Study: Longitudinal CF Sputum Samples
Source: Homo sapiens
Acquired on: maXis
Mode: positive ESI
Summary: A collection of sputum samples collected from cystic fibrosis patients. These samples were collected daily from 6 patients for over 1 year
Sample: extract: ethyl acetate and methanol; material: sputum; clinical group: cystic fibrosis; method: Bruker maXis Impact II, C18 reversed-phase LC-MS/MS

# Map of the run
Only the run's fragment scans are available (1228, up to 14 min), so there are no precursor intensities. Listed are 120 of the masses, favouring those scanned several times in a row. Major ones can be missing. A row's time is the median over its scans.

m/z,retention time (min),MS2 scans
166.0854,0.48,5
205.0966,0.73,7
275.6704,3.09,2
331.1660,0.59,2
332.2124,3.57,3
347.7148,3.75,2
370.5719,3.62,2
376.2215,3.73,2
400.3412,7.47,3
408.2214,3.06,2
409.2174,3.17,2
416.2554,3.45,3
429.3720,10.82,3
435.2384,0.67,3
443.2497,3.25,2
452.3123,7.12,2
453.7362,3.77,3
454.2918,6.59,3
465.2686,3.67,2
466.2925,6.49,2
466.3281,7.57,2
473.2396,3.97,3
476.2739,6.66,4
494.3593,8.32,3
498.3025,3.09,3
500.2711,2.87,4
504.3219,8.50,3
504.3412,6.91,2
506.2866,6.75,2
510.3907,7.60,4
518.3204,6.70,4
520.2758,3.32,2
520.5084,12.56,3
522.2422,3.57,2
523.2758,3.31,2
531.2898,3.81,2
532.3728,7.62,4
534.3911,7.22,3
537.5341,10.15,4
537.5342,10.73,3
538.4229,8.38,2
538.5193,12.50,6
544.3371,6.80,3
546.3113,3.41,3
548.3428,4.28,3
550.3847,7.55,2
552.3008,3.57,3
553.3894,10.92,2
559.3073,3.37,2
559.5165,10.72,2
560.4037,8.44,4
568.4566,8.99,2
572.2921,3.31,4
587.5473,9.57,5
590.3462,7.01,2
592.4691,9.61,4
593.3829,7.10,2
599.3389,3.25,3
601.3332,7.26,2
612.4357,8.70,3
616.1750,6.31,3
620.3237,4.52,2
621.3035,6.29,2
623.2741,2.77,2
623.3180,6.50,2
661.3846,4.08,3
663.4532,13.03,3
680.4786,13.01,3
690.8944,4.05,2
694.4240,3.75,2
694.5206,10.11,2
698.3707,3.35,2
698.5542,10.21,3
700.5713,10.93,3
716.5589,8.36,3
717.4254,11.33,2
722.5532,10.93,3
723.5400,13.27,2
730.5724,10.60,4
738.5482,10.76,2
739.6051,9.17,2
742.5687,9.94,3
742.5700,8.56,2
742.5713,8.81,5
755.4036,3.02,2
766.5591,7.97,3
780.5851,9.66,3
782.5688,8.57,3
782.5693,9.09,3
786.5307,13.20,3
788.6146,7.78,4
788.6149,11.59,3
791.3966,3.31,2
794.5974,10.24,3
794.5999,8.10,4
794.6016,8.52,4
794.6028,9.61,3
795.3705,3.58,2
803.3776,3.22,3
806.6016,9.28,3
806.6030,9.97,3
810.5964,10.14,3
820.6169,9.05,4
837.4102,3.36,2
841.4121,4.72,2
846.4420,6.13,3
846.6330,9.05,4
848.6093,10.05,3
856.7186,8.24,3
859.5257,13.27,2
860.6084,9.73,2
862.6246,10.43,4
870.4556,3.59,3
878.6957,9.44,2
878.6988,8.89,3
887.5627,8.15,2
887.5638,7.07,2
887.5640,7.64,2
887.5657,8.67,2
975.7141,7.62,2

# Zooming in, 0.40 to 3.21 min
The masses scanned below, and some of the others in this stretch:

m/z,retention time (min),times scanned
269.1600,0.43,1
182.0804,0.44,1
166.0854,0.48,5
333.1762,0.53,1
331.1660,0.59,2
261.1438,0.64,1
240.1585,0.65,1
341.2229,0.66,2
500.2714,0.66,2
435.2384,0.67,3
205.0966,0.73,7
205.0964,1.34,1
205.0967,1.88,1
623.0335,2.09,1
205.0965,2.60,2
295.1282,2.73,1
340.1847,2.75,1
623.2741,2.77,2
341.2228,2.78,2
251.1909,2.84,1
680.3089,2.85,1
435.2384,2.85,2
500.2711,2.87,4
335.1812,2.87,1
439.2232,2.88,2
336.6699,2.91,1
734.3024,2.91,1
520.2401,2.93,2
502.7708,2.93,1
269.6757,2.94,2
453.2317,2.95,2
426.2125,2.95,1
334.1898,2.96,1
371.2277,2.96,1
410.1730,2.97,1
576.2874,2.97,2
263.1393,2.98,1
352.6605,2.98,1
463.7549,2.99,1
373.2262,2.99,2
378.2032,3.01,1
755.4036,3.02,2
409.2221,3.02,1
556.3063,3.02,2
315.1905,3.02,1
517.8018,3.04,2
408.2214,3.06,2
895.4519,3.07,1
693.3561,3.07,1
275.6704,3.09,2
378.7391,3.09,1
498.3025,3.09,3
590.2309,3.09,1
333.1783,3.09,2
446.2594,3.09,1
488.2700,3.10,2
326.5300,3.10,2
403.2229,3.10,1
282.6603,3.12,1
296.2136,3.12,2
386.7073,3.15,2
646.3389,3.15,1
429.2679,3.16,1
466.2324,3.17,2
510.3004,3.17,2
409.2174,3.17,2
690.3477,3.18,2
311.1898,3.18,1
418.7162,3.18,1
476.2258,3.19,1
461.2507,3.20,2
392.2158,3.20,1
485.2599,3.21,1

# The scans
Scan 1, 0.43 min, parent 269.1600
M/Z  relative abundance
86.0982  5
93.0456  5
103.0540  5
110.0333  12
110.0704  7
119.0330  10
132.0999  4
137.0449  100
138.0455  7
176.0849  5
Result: Fragments with one fitting formula: 110.0333 C4H4N3O+.

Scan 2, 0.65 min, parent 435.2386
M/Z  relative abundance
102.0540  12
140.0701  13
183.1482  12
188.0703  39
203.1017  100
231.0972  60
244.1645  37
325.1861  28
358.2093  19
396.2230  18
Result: Fragments with one fitting formula: 102.0540 C4H8NO2+.

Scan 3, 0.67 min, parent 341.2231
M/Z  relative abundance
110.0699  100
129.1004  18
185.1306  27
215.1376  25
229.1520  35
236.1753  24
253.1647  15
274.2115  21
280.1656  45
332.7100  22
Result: Fragments with one fitting formula: 110.0699 C5H8N3+.

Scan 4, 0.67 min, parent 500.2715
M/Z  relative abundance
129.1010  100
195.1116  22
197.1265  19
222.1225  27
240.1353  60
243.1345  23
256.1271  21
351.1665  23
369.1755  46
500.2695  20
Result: No annotation.

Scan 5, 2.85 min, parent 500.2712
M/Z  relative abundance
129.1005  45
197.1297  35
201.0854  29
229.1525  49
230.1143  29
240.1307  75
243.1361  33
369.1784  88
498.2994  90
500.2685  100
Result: Unknown.

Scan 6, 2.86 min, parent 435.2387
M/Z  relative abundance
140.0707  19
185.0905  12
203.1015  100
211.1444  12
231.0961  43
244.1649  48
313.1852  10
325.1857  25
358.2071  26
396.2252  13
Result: Fragments with one fitting formula: 140.0707 C7H10NO2+.

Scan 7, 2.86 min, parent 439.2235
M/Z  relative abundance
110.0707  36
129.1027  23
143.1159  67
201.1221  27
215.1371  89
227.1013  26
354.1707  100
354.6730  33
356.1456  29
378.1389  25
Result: No annotation.

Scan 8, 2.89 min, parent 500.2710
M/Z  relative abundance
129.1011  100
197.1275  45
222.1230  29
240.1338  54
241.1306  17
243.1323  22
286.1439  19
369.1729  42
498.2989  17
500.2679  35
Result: Best ion formula, uncertain: C22H38N5O8+. (p = 0.54).
Peaks: 129.1011 C6H13N2O+; 197.1275 C10H17N2O2+; 222.1230 C11H16N3O2+; 240.1338 C11H18N3O3+; 243.1323 C11H19N2O4+; 369.1729 C16H25N4O6+; 500.2679 C22H38N5O8+ (precursor)

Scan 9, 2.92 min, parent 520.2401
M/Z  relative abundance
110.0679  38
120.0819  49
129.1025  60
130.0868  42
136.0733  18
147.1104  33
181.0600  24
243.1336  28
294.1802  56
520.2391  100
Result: Fragments with one fitting formula: 129.1025 C6H13N2O+.

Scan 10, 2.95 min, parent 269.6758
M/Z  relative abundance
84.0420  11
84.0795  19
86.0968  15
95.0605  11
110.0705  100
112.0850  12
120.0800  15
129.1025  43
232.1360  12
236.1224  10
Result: No confident match or formula.

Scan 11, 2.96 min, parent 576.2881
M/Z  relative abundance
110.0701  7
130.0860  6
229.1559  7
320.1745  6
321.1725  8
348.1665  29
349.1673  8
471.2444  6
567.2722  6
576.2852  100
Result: Fragments with one fitting formula: 130.0860 C6H12NO2+, 110.0701 C5H8N3+.

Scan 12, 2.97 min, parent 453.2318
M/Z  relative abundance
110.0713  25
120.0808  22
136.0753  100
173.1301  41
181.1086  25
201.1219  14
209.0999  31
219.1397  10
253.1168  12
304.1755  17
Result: Best ion formula, uncertain: C21H33N4O7+. A better scan would help confirm this. (p = 0.66).
Ranked candidates for C21H32N4O7 [M+H]+: CC(C)CC(NC(=O)C(N)CO)C(=O)NC(Cc1ccc(O)cc1)C(=O)NC(C)C(=O)O 0.10; not listed 0.90
Peaks: 110.0713 C5H8N3+; 120.0808 C8H10N+; 136.0753 C8H10NO+; 181.1086 C10H15NO2+•; 201.1219 C9H17N2O3+; 209.0999 C8H17O6+; 253.1168 C12H17N2O4+; 304.1755 C14H26NO6+

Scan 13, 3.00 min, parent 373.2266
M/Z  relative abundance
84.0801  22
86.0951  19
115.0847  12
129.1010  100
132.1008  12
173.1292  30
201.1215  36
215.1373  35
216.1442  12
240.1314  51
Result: Fragments with one fitting formula: 86.0951 C5H12N+, 84.0801 C5H10N+.

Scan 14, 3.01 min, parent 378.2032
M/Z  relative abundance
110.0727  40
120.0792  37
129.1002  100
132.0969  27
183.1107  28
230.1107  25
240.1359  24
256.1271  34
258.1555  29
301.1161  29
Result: No confident match or formula.

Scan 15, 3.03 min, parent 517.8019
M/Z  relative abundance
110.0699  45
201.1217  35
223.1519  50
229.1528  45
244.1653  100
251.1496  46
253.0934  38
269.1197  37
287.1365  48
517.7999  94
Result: Fragments with one fitting formula: 110.0699 C5H8N3+.

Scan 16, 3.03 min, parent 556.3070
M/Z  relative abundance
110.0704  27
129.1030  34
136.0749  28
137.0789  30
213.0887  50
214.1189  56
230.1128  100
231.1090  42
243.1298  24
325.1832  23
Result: Unknown.

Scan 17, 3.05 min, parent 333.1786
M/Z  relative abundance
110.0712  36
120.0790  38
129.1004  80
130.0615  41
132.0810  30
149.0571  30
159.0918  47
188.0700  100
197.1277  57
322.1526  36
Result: Best ion formula, uncertain: C16H26N2NaO4+. A better scan would help confirm this. (p = 0.71).
Peaks: 120.0790 C8H10N+; 130.0615 C7H9NNa+; 132.0810 C9H10N+; 149.0571 C7H10NaO2+; 159.0918 C10H11N2+

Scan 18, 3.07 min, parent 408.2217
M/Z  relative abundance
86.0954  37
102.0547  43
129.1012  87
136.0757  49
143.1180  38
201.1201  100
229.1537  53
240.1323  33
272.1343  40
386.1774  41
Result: Fragments with one fitting formula: 143.1180 C7H15N2O+, 136.0757 C8H10NO+, 102.0547 C4H8NO2+, 86.0954 C5H12N+.

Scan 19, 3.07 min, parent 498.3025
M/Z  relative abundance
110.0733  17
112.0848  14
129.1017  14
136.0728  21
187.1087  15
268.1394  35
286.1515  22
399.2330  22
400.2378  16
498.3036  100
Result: Likely formula C22H39N7O6 ([M+H]+, ion C22H40N7O6+). A better scan would help confirm this. (p = 0.86).
Ranked candidates for C22H39N7O6 [M+H]+: CC(C)CC(NC(=O)C(CCCNC(=N)N)NC(=O)C1CCC(=O)N1)C(=O)NC(C(=O)O)C(C)C (in silico) 0.10; CCC(C)C(NC(=O)C(CCCNC(=N)N)NC(=O)C1CCC(=O)N1)C(=O)NC(C(=O)O)C(C)C (in silico) 0.04; not listed 0.86
Peaks: 129.1017 C6H13N2O+; 187.1087 C11H13N3+•; 268.1394 C11H18N5O3+; 286.1515 C13H22N2O5+•; 399.2330 C17H31N6O5+ (loss of C5H9NO); 400.2378 C17H32N6O5+•; 498.3036 C22H40N7O6+ (precursor)

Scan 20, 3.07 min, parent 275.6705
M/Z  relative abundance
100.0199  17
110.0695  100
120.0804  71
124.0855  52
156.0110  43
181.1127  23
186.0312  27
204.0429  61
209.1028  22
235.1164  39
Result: Unknown.

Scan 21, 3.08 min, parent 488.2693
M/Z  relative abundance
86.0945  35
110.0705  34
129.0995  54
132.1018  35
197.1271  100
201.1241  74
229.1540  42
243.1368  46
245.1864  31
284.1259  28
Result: Likely formula C21H37N5O8 ([M+H]+, ion C21H38N5O8+). A better scan would help confirm this. (p = 0.80).
Peaks: 110.0705 C5H8N3+; 132.1018 C6H14NO2+; 197.1271 C10H17N2O2+; 201.1241 C12H15N3+•; 229.1540 C11H21N2O3+; 243.1368 C16H19O2+; 245.1864 C15H23N3+•

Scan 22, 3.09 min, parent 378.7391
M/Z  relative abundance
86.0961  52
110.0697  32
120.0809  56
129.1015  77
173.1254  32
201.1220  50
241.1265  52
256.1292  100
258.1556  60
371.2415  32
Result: Fragments with one fitting formula: 120.0809 C8H10N+, 86.0961 C5H12N+.

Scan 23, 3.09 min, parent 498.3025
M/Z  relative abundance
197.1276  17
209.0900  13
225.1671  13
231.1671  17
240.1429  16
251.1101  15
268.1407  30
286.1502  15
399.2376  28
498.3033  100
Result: Likely formula C22H39N7O6 ([M+H]+, ion C22H40N7O6+). A better scan would help confirm this. (p = 0.87).
Ranked candidates for C22H39N7O6 [M+H]+: CC(C)CC(NC(=O)C(CCCNC(=N)N)NC(=O)C1CCC(=O)N1)C(=O)NC(C(=O)O)C(C)C (in silico) 0.10; CCC(C)C(NC(=O)C(CCCNC(=N)N)NC(=O)C1CCC(=O)N1)C(=O)NC(C(=O)O)C(C)C (in silico) 0.04; not listed 0.86
Peaks: 197.1276 C10H17N2O2+; 209.0900 C10H13N2O3+; 225.1671 C6H21N6O3+; 286.1502 C11H20N5O4+; 399.2376 C20H29N7O2+•; 498.3033 C22H40N7O6+ (precursor)

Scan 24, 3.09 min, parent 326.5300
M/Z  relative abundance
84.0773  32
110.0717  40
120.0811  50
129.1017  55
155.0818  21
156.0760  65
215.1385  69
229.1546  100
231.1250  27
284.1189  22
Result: Fragments with one fitting formula: 120.0811 C8H10N+.

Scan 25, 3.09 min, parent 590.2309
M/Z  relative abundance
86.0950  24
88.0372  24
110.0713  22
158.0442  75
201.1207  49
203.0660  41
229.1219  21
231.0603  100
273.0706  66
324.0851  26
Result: Fragments with one fitting formula: 86.0950 C5H12N+.

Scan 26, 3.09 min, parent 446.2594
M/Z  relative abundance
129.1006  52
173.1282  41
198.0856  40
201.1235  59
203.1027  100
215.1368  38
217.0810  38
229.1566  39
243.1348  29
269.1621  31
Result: Unknown.

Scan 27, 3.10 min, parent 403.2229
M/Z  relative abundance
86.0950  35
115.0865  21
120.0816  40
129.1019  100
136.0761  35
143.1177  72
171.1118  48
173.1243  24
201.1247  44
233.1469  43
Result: Fragments with one fitting formula: 143.1177 C7H15N2O+, 129.1019 C6H13N2O+, 115.0865 C5H11N2O+, 86.0950 C5H12N+.

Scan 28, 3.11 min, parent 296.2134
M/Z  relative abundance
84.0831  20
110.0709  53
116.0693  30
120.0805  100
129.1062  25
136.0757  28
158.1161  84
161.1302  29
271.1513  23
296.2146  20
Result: Fragments with one fitting formula: 120.0805 C8H10N+.

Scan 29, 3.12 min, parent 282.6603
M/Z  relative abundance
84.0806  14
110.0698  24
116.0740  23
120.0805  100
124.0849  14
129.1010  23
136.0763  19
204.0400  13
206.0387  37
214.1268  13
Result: No confident match or formula.

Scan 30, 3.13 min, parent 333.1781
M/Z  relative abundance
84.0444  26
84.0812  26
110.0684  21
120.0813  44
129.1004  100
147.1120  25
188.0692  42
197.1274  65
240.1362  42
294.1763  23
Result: Best ion formula, uncertain: C16H26N2NaO4+. A better scan would help confirm this. (p = 0.65).
Peaks: 84.0444 C4H6NO+; 84.0812 C5H10N+; 129.1004 C6H13N2O+; 147.1120 C6H15N2O2+; 197.1274 C10H17N2O2+; 240.1362 C16H18NO+

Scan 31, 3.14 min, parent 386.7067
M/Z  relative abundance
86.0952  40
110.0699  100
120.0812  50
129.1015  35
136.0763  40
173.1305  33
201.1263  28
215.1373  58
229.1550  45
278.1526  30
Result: Fragments with one fitting formula: 110.0699 C5H8N3+, 86.0952 C5H12N+.

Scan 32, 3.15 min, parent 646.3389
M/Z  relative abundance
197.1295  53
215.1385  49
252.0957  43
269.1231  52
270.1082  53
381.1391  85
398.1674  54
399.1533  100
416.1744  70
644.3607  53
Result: Best ion formula, uncertain: C27H48N7O11+. The call may need more than this one scan. (p = 0.55).
Peaks: 215.1385 C10H19N2O3+; 252.0957 C11H14N3O4+; 398.1674 C16H24N5O7+; 416.1744 C16H26N5O8+

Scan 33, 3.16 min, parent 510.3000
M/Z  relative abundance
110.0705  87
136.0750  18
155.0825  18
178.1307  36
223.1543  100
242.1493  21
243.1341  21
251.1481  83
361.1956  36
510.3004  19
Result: Likely formula C23H39N7O6 ([M+H]+, ion C23H40N7O6+). (p = 0.84).
Peaks: 110.0705 C5H8N3+; 136.0750 C8H10NO+; 223.1543 C11H19N4O+; 242.1493 C11H20N3O3+; 361.1956 C17H25N6O3+; 510.3004 C23H40N7O6+ (precursor)

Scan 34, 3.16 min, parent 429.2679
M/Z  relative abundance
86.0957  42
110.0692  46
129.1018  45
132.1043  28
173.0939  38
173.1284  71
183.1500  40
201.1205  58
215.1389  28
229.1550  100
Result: Likely formula C20H36N4O6 ([M+H]+, ion C20H37N4O6+). A better scan would help confirm this. (p = 0.77).
Peaks: 86.0957 C5H12N+; 129.1018 C6H13N2O+; 173.1284 C8H17N2O2+; 215.1389 C10H19N2O3+; 229.1550 C14H19N3+•

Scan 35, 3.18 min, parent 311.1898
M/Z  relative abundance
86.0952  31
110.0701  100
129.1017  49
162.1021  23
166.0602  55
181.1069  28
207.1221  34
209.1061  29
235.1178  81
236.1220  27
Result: Fragments with one fitting formula: 110.0701 C5H8N3+, 86.0952 C5H12N+.

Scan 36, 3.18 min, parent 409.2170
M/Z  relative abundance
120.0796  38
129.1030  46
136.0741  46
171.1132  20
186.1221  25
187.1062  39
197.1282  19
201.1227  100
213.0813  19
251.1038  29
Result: Fragments with one fitting formula: 120.0796 C8H10N+.

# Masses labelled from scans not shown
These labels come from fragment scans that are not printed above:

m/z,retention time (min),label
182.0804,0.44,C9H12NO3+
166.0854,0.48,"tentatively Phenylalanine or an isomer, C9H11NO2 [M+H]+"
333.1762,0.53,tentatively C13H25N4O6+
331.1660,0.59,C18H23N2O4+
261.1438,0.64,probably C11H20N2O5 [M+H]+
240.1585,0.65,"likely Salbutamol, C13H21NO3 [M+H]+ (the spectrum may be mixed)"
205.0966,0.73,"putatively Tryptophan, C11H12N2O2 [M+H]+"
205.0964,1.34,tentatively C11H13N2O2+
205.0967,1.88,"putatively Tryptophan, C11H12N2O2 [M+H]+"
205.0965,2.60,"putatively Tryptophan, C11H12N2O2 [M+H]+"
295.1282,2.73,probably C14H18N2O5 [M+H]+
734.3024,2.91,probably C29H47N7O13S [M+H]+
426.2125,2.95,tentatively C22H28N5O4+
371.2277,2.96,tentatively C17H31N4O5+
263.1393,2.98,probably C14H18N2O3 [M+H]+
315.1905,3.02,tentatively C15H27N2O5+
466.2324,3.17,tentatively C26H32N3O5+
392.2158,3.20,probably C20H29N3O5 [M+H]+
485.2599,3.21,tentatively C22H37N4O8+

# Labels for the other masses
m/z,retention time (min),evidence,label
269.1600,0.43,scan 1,unknown
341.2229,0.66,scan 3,unknown
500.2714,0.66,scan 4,unknown
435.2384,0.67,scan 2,unknown
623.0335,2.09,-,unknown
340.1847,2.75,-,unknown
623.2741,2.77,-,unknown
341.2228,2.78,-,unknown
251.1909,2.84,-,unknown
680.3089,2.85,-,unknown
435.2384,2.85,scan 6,unknown
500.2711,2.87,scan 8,tentatively C22H38N5O8+
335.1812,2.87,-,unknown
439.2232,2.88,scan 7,unknown
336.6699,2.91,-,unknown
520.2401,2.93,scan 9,unknown
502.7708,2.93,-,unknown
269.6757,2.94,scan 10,unknown
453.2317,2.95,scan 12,tentatively C21H33N4O7+
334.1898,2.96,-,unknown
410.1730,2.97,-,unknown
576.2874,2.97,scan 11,unknown
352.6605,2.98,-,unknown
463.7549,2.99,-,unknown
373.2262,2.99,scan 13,unknown
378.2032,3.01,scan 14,unknown
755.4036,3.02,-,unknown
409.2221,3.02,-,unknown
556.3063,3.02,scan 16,unknown
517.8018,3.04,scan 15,unknown
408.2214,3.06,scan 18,unknown
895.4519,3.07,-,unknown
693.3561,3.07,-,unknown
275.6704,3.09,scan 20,unknown
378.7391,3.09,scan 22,unknown
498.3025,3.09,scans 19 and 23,probably C22H39N7O6 [M+H]+
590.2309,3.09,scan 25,unknown
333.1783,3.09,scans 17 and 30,tentatively C16H26N2NaO4+
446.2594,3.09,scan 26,unknown
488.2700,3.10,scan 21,probably C21H37N5O8 [M+H]+
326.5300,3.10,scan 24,unknown
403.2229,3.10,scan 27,unknown
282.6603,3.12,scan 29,unknown
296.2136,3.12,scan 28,unknown
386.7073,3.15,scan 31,unknown
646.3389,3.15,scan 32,tentatively C27H48N7O11+
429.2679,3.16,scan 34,probably C20H36N4O6 [M+H]+
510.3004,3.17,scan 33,probably C23H39N7O6 [M+H]+
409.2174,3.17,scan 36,unknown
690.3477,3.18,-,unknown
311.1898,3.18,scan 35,unknown
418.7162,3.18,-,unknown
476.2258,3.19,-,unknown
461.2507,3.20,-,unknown